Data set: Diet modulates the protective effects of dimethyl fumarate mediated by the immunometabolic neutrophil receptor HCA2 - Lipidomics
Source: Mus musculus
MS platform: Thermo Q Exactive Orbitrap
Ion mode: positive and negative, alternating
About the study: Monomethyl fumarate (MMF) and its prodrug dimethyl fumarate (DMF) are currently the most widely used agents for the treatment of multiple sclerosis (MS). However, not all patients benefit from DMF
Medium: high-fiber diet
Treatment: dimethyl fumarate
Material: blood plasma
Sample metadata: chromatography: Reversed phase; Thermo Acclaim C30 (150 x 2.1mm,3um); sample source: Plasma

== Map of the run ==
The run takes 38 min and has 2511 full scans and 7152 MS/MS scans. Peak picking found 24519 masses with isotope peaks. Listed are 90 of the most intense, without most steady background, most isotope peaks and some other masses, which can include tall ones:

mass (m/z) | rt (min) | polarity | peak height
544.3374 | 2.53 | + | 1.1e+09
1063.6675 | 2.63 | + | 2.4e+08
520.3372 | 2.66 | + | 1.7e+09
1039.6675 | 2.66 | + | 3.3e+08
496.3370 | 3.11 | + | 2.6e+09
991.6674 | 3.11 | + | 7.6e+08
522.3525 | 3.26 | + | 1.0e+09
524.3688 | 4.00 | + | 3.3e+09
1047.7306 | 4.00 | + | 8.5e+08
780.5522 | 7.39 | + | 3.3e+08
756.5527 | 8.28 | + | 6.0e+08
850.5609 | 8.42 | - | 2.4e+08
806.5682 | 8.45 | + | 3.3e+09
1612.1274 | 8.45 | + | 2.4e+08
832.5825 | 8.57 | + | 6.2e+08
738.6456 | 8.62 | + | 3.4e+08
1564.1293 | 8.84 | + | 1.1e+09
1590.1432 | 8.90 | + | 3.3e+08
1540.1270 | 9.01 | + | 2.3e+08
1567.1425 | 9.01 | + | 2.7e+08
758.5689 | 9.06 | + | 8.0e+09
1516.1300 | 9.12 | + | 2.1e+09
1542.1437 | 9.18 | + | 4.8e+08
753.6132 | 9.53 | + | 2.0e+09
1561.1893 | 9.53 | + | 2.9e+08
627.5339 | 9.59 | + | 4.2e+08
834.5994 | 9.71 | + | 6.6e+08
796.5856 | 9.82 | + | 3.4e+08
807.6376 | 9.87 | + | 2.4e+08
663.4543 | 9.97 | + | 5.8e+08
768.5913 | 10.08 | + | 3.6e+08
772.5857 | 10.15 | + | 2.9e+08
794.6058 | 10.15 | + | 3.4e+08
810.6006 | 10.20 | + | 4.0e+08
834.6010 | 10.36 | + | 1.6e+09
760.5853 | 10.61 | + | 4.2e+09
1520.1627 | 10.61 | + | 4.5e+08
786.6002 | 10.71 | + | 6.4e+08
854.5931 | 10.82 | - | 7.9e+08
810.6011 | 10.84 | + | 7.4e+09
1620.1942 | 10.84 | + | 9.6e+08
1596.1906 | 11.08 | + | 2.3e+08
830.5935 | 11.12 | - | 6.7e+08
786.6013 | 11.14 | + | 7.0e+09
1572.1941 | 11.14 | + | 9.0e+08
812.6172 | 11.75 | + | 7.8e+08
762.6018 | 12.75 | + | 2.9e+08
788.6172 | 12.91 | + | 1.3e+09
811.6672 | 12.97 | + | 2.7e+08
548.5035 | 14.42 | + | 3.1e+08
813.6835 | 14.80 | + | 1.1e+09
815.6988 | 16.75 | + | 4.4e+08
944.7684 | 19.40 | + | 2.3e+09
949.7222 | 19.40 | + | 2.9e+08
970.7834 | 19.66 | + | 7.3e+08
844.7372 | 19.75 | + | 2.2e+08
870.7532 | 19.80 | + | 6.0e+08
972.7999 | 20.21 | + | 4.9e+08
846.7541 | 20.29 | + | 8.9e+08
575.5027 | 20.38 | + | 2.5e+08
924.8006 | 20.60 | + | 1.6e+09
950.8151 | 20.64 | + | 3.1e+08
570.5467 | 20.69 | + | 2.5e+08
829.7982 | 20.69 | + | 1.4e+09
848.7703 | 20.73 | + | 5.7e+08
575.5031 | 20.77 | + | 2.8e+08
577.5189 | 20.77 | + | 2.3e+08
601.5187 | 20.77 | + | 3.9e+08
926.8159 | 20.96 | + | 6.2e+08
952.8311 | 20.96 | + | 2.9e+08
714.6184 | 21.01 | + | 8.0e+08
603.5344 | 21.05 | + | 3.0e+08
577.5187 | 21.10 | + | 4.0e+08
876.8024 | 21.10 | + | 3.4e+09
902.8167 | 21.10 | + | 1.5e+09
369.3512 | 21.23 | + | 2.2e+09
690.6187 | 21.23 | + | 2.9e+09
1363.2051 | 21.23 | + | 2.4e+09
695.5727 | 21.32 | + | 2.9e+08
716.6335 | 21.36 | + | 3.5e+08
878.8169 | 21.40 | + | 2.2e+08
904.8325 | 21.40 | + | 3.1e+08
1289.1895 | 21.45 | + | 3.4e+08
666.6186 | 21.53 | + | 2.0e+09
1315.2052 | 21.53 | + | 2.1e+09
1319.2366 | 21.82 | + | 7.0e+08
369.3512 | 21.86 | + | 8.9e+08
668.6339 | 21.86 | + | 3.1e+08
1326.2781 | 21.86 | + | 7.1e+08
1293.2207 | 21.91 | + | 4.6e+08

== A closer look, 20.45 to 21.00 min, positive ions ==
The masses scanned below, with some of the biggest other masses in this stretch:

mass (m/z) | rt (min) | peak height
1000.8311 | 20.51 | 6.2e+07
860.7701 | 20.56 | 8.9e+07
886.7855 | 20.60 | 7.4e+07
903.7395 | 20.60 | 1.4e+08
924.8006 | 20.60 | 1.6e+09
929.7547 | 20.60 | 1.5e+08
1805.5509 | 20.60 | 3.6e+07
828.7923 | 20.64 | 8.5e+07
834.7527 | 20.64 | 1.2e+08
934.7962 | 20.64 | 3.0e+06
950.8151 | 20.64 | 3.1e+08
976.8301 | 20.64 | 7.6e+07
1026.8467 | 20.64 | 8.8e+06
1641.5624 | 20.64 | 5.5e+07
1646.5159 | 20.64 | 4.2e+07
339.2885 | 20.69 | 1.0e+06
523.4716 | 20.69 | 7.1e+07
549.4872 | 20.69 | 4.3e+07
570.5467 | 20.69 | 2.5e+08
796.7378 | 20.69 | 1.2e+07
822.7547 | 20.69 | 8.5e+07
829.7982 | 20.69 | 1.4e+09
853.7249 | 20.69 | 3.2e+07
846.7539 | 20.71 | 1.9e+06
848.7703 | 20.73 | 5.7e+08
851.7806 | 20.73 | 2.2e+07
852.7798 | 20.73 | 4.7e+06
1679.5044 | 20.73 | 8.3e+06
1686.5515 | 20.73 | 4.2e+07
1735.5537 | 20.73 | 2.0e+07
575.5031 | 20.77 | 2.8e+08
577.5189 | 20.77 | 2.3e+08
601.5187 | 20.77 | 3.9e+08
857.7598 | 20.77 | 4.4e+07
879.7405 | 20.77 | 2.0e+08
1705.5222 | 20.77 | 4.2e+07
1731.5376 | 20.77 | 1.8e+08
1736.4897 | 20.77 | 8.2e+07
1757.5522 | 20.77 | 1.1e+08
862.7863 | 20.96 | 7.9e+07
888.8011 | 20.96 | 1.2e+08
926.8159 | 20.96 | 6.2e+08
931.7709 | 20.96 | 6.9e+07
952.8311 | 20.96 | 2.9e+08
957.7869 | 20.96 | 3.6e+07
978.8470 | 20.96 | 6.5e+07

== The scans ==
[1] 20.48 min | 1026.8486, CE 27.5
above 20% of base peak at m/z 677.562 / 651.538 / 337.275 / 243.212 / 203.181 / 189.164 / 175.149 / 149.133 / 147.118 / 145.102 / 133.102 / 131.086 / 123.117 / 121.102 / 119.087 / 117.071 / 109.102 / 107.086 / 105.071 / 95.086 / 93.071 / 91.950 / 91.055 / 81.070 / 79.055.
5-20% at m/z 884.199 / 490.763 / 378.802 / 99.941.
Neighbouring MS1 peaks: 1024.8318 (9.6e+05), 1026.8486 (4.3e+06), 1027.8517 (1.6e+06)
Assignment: Assigned product ions: 133.102 C10H13+, 121.102 C9H13+, 119.087 C9H11+, 95.086 C7H11+, 91.055 C7H7+, 81.070 C6H9+. Tentative composition C67H112NO6+. Confidence 0.79.

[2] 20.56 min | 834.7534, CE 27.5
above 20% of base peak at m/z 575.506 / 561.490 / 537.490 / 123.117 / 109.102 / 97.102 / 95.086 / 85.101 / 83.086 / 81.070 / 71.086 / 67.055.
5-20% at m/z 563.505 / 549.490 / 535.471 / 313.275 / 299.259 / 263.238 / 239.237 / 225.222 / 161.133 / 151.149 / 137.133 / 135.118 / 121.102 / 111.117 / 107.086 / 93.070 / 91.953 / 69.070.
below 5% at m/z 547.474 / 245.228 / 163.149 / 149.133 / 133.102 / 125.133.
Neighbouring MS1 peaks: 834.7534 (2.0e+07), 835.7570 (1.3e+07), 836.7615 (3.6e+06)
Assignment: Peaks explained: 575.506 C37H67O4+, 561.490 C36H65O4+, 537.490 C34H65O4+. [M+NH4]+ of TG 49:2, C52H96O6 (rule-based lipid annotation).

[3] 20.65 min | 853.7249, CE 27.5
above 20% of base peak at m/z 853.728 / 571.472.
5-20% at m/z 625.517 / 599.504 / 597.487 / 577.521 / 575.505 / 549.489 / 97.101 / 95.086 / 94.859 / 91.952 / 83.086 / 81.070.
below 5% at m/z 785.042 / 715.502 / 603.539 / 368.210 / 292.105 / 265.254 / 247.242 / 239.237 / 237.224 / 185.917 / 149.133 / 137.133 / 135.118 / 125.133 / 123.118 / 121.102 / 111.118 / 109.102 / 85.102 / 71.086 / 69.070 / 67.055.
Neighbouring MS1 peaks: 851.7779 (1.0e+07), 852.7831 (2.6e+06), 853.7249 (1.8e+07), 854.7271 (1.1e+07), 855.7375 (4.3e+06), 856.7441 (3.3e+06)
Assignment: Fragment formulas: 597.487 C37H66NaO4+, 95.086 C7H11+. Ion C53H98NaO6+, likely [M+Na]+ of C53H98O6; structure open. Confidence 0.94.

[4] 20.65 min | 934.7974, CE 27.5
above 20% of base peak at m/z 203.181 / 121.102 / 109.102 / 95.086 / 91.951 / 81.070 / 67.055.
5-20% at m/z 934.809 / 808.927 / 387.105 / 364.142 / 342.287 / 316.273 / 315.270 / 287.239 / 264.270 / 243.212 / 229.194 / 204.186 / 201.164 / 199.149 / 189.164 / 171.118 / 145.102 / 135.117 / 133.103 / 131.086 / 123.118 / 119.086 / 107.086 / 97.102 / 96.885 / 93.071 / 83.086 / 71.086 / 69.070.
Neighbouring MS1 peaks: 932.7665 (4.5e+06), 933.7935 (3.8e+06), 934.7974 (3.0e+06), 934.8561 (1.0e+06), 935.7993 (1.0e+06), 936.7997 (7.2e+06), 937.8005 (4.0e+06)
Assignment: The ion is C61H105O6+. What was isolated is the M+1 isotope of that ion. Confidence 0.92.

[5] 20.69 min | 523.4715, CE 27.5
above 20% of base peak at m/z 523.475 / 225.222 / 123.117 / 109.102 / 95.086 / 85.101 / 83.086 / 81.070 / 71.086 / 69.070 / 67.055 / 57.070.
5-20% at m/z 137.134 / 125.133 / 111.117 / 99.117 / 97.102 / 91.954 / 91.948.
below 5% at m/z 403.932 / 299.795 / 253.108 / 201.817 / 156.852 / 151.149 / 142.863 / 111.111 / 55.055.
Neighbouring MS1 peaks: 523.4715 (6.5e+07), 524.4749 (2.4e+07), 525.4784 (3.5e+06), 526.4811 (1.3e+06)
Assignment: Fragments: 95.086 C7H11+, 71.086 C5H11+, 57.070 C4H9+. Ion C33H63O4+, likely [M+H-H2O]+ of C33H64O5; structure open. Confidence 0.94.

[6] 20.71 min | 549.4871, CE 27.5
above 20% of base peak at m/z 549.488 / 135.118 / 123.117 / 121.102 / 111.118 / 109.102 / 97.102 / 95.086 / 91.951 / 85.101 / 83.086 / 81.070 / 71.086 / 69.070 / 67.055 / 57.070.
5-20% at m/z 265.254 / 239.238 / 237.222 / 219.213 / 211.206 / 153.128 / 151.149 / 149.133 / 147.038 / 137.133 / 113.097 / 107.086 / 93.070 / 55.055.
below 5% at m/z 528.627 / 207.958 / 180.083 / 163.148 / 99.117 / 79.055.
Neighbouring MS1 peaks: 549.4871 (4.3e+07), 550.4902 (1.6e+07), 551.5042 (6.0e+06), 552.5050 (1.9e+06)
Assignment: Comes out with scan 3, which has this ion among its fragments, so it may be a piece formed before the scan. From this scan alone: Assigned ions: 95.086 C7H11+, 81.070 C6H9+, 71.086 C5H11+, 57.070 C4H9+. The ion is C35H65O4+. Confidence 1.00.

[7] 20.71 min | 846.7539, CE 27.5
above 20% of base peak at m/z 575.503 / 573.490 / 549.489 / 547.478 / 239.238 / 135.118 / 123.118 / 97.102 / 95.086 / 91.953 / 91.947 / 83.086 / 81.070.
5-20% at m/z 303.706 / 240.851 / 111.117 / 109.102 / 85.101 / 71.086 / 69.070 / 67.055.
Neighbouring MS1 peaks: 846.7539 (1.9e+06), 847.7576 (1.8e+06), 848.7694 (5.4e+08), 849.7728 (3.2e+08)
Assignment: Fragments: 573.490 C37H65O4+, 83.086 C6H11+. Level 3: TG 50:3 | C53H96O6 | [M+NH4]+. Sum composition; the individual chains are not resolved.

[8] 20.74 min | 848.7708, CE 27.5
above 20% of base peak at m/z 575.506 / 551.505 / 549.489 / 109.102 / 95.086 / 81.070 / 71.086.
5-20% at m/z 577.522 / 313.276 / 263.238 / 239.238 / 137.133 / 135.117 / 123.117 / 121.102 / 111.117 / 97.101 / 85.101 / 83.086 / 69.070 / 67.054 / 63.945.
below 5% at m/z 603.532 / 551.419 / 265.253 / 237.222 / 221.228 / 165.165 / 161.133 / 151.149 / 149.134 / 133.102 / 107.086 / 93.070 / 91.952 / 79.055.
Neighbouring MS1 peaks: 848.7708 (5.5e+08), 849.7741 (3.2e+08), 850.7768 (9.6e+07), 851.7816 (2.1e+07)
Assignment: Elutes with scan 3, and together they fit one molecule, C53H98O6, as [M+Na]+ there and [M+NH4]+ here. triacylglycerol; TG 50:2; C53H98O6; [M+NH4]+. Sum composition; the individual chains are not resolved.

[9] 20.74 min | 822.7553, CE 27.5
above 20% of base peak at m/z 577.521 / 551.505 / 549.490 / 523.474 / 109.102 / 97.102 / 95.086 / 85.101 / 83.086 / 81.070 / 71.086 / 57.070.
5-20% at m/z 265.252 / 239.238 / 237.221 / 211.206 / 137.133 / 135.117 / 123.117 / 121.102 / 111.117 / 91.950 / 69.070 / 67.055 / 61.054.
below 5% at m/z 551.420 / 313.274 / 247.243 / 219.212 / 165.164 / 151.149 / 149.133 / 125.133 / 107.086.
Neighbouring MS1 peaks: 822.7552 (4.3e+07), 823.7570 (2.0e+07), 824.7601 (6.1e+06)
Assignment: Assigned ions: 549.490 C35H65O4+, 523.474 C33H63O4+. Lipid: TG 48:1 (C51H96O6, [M+NH4]+).

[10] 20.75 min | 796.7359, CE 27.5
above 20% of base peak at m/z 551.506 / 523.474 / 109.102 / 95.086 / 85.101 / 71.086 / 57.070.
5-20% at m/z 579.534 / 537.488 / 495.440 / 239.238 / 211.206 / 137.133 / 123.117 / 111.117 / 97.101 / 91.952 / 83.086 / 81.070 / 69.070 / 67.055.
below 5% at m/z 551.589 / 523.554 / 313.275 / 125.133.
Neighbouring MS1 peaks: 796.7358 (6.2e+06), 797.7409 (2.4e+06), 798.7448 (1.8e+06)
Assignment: Assigned product ions: 551.506 C35H67O4+, 523.474 C33H63O4+. Level 3: TG 46:0 | C49H94O6 | [M+NH4]+. Sum composition; the individual chains are not resolved.

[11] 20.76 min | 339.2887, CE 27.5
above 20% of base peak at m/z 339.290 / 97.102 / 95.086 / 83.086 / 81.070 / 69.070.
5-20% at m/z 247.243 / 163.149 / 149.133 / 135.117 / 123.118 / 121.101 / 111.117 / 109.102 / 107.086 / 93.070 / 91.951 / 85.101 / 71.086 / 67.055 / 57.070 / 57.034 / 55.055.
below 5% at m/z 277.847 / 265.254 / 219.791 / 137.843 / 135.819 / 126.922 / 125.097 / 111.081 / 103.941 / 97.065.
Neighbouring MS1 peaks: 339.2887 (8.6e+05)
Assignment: Assigned product ions: 97.102 C7H13+, 95.086 C7H11+, 83.086 C6H11+, 69.070 C5H9+. The ion is C21H39O3+. Confidence 1.00.

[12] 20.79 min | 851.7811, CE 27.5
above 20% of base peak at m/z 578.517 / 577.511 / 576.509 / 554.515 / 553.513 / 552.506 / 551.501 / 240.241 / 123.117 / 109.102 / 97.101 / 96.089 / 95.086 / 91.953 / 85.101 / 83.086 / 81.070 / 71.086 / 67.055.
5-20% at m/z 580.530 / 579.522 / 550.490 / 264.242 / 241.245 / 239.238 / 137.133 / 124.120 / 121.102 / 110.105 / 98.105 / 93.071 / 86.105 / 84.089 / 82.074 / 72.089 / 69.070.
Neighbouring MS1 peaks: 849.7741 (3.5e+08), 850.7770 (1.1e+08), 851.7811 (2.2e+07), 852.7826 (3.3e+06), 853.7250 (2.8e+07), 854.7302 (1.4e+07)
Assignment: The ion is C52H103N2O6+. Another ion of the same compound would help confirm this. Confidence 0.95.

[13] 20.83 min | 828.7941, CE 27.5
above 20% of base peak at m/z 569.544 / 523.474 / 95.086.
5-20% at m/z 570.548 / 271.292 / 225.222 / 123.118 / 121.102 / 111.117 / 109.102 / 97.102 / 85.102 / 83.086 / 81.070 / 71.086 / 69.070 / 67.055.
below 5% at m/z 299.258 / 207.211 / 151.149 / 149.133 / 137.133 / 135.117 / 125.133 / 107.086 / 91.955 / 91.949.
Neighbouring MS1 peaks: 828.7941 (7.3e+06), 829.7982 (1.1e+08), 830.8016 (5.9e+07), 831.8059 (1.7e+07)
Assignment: Fragments with one fitting formula: 109.102 C8H13+, 95.086 C7H11+, 85.102 C6H13+, 81.070 C6H9+, 71.086 C5H11+. No formula scored well. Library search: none.

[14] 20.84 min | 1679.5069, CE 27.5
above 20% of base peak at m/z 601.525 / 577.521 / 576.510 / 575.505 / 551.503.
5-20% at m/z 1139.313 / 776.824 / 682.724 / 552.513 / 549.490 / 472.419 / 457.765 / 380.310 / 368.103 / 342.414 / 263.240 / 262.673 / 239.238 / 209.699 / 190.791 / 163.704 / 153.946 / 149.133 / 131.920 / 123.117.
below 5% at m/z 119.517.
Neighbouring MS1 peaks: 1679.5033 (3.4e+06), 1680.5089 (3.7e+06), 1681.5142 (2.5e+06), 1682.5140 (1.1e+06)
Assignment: Elutes with scan 8, and together they fit one molecule, C53H98O6, as [M+NH4]+ there and [2M+NH4]+ here. So this ion is probably C106H200NO12+.

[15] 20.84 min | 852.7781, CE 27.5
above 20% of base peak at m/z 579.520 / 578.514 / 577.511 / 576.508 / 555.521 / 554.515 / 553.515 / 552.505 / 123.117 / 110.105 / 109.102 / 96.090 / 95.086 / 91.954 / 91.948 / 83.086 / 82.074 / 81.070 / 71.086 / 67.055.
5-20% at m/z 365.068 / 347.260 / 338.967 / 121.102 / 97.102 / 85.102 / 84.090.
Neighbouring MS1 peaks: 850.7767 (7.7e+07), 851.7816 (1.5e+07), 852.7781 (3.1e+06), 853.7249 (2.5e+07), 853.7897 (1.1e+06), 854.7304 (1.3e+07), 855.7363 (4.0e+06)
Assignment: Fragments with one fitting formula: 109.102 C8H13+, 95.086 C7H11+, 83.086 C6H11+, 81.070 C6H9+, 71.086 C5H11+. No formula scored well. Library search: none.

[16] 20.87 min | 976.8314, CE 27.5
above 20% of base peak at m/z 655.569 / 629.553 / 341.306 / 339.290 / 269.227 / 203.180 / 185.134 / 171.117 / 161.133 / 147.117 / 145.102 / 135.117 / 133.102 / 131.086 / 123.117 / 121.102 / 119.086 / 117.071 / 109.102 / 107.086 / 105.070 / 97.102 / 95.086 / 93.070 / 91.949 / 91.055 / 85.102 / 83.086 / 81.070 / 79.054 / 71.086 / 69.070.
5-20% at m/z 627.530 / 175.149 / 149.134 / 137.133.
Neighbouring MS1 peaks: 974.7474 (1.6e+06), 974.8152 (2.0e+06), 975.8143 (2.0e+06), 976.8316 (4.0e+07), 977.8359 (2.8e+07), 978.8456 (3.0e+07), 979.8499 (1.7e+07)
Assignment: Tentative composition C63H108NO6+.

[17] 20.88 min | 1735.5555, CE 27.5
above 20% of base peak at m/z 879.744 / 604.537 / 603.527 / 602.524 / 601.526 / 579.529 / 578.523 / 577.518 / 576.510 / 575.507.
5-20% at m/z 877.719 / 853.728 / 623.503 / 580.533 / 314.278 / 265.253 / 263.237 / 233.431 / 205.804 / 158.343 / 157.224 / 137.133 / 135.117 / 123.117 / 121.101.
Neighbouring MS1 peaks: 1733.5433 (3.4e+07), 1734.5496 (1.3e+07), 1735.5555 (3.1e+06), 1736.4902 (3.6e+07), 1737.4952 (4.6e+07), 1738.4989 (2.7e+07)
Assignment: Tentative composition C110H208NO12+. Another ion of the same compound would help confirm this. Much of the strong signal is not assigned to this ion.

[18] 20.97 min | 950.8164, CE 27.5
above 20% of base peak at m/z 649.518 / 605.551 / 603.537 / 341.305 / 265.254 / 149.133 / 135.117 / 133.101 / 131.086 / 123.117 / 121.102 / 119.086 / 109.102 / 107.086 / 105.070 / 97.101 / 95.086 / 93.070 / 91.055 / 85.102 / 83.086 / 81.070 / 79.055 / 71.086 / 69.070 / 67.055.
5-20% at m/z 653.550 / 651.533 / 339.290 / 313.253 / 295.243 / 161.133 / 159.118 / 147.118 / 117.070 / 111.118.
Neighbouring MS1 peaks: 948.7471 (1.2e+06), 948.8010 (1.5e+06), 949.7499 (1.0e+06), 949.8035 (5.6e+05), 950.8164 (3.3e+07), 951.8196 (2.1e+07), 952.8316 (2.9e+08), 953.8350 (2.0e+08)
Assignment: Assigned ions: 605.551 C39H73O4+, 603.537 C39H71O4+, 109.102 C8H13+, 95.086 C7H11+, 81.070 C6H9+, 67.055 C5H7+. Level 3: TG 58:7 | C61H104O6 | [M+NH4]+.

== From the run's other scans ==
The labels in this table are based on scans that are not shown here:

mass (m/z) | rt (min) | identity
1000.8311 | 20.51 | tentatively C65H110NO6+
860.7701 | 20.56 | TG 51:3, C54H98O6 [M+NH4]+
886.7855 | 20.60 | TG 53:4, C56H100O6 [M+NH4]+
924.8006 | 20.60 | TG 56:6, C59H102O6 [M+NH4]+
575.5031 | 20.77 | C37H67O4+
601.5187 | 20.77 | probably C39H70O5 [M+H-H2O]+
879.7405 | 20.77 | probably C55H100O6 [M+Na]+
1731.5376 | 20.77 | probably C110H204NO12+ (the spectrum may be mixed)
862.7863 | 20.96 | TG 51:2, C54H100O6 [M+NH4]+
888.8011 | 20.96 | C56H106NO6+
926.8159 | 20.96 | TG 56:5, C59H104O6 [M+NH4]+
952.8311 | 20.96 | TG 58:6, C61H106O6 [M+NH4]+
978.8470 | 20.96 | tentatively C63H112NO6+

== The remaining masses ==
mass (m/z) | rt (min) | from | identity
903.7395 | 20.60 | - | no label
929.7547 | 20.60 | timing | probably [M+Na]+ of the molecule that gives 924.8006 (TG 56:6)
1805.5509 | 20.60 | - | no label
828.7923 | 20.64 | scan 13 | no label
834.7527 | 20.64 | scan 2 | TG 49:2, C52H96O6 [M+NH4]+
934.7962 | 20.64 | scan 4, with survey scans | probably an isotope peak of 933.7916
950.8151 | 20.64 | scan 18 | TG 58:7, C61H104O6 [M+NH4]+
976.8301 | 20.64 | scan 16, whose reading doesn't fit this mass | no label
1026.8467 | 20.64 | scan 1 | tentatively C67H112NO6+
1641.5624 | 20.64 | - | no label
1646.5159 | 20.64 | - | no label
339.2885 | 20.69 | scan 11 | C21H39O3+
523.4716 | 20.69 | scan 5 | probably C33H64O5 [M+H-H2O]+
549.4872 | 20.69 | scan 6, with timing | C35H65O4+, probably an in-source fragment of the molecule that gives 848.7703 (TG 50:2)
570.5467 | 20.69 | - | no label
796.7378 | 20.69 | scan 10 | TG 46:0, C49H94O6 [M+NH4]+
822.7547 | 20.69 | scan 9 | TG 48:1, C51H96O6 [M+NH4]+
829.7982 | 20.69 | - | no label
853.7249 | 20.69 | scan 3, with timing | probably [M+Na]+ of the molecule that gives 848.7703 (TG 50:2)
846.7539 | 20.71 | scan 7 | TG 50:3, C53H96O6 [M+NH4]+
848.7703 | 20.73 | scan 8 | TG 50:2, C53H98O6 [M+NH4]+
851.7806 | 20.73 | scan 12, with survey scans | probably an isotope peak of 848.7703, and not the ion that its scan alone suggests
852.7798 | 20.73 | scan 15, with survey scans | probably an isotope peak of 848.7703
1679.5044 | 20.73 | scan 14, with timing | probably [2M+NH4]+ of the molecule that gives 848.7703 (TG 50:2)
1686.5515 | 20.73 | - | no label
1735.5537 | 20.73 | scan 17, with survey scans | probably an isotope peak of 1731.5376, and not the ion that its scan alone suggests
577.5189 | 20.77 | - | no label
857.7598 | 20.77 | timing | probably [M+H]+ of the molecule that gives 879.7405 (C55H100O6)
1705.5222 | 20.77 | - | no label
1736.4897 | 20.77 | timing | probably [2M+Na]+ of the molecule that gives 879.7405 (C55H100O6)
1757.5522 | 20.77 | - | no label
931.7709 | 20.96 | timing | probably [M+Na]+ of the molecule that gives 926.8159 (TG 56:5)
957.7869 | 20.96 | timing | probably [M+Na]+ of the molecule that gives 952.8311 (TG 58:6)

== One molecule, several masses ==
- At 20.60 min, 2 masses probably come from one molecule, TG 56:6 (C59H102O6): 924.8006 [M+NH4]+ and 929.7547 [M+Na]+.
- At 20.73 min, 4 masses probably come from one molecule, TG 50:2 (C53H98O6): 848.7703 [M+NH4]+, 853.7249 [M+Na]+, 1679.5044 [2M+NH4]+ and 549.4872 fragment.
- At 20.77 min, 3 masses probably come from one molecule, C55H100O6: 879.7405 [M+Na]+, 857.7598 [M+H]+ and 1736.4897 [2M+Na]+.
- At 20.96 min, 2 masses probably come from one molecule, TG 56:5 (C59H104O6): 926.8159 [M+NH4]+ and 931.7709 [M+Na]+.
- At 20.96 min, 2 masses probably come from one molecule, TG 58:6 (C61H106O6): 952.8311 [M+NH4]+ and 957.7869 [M+Na]+.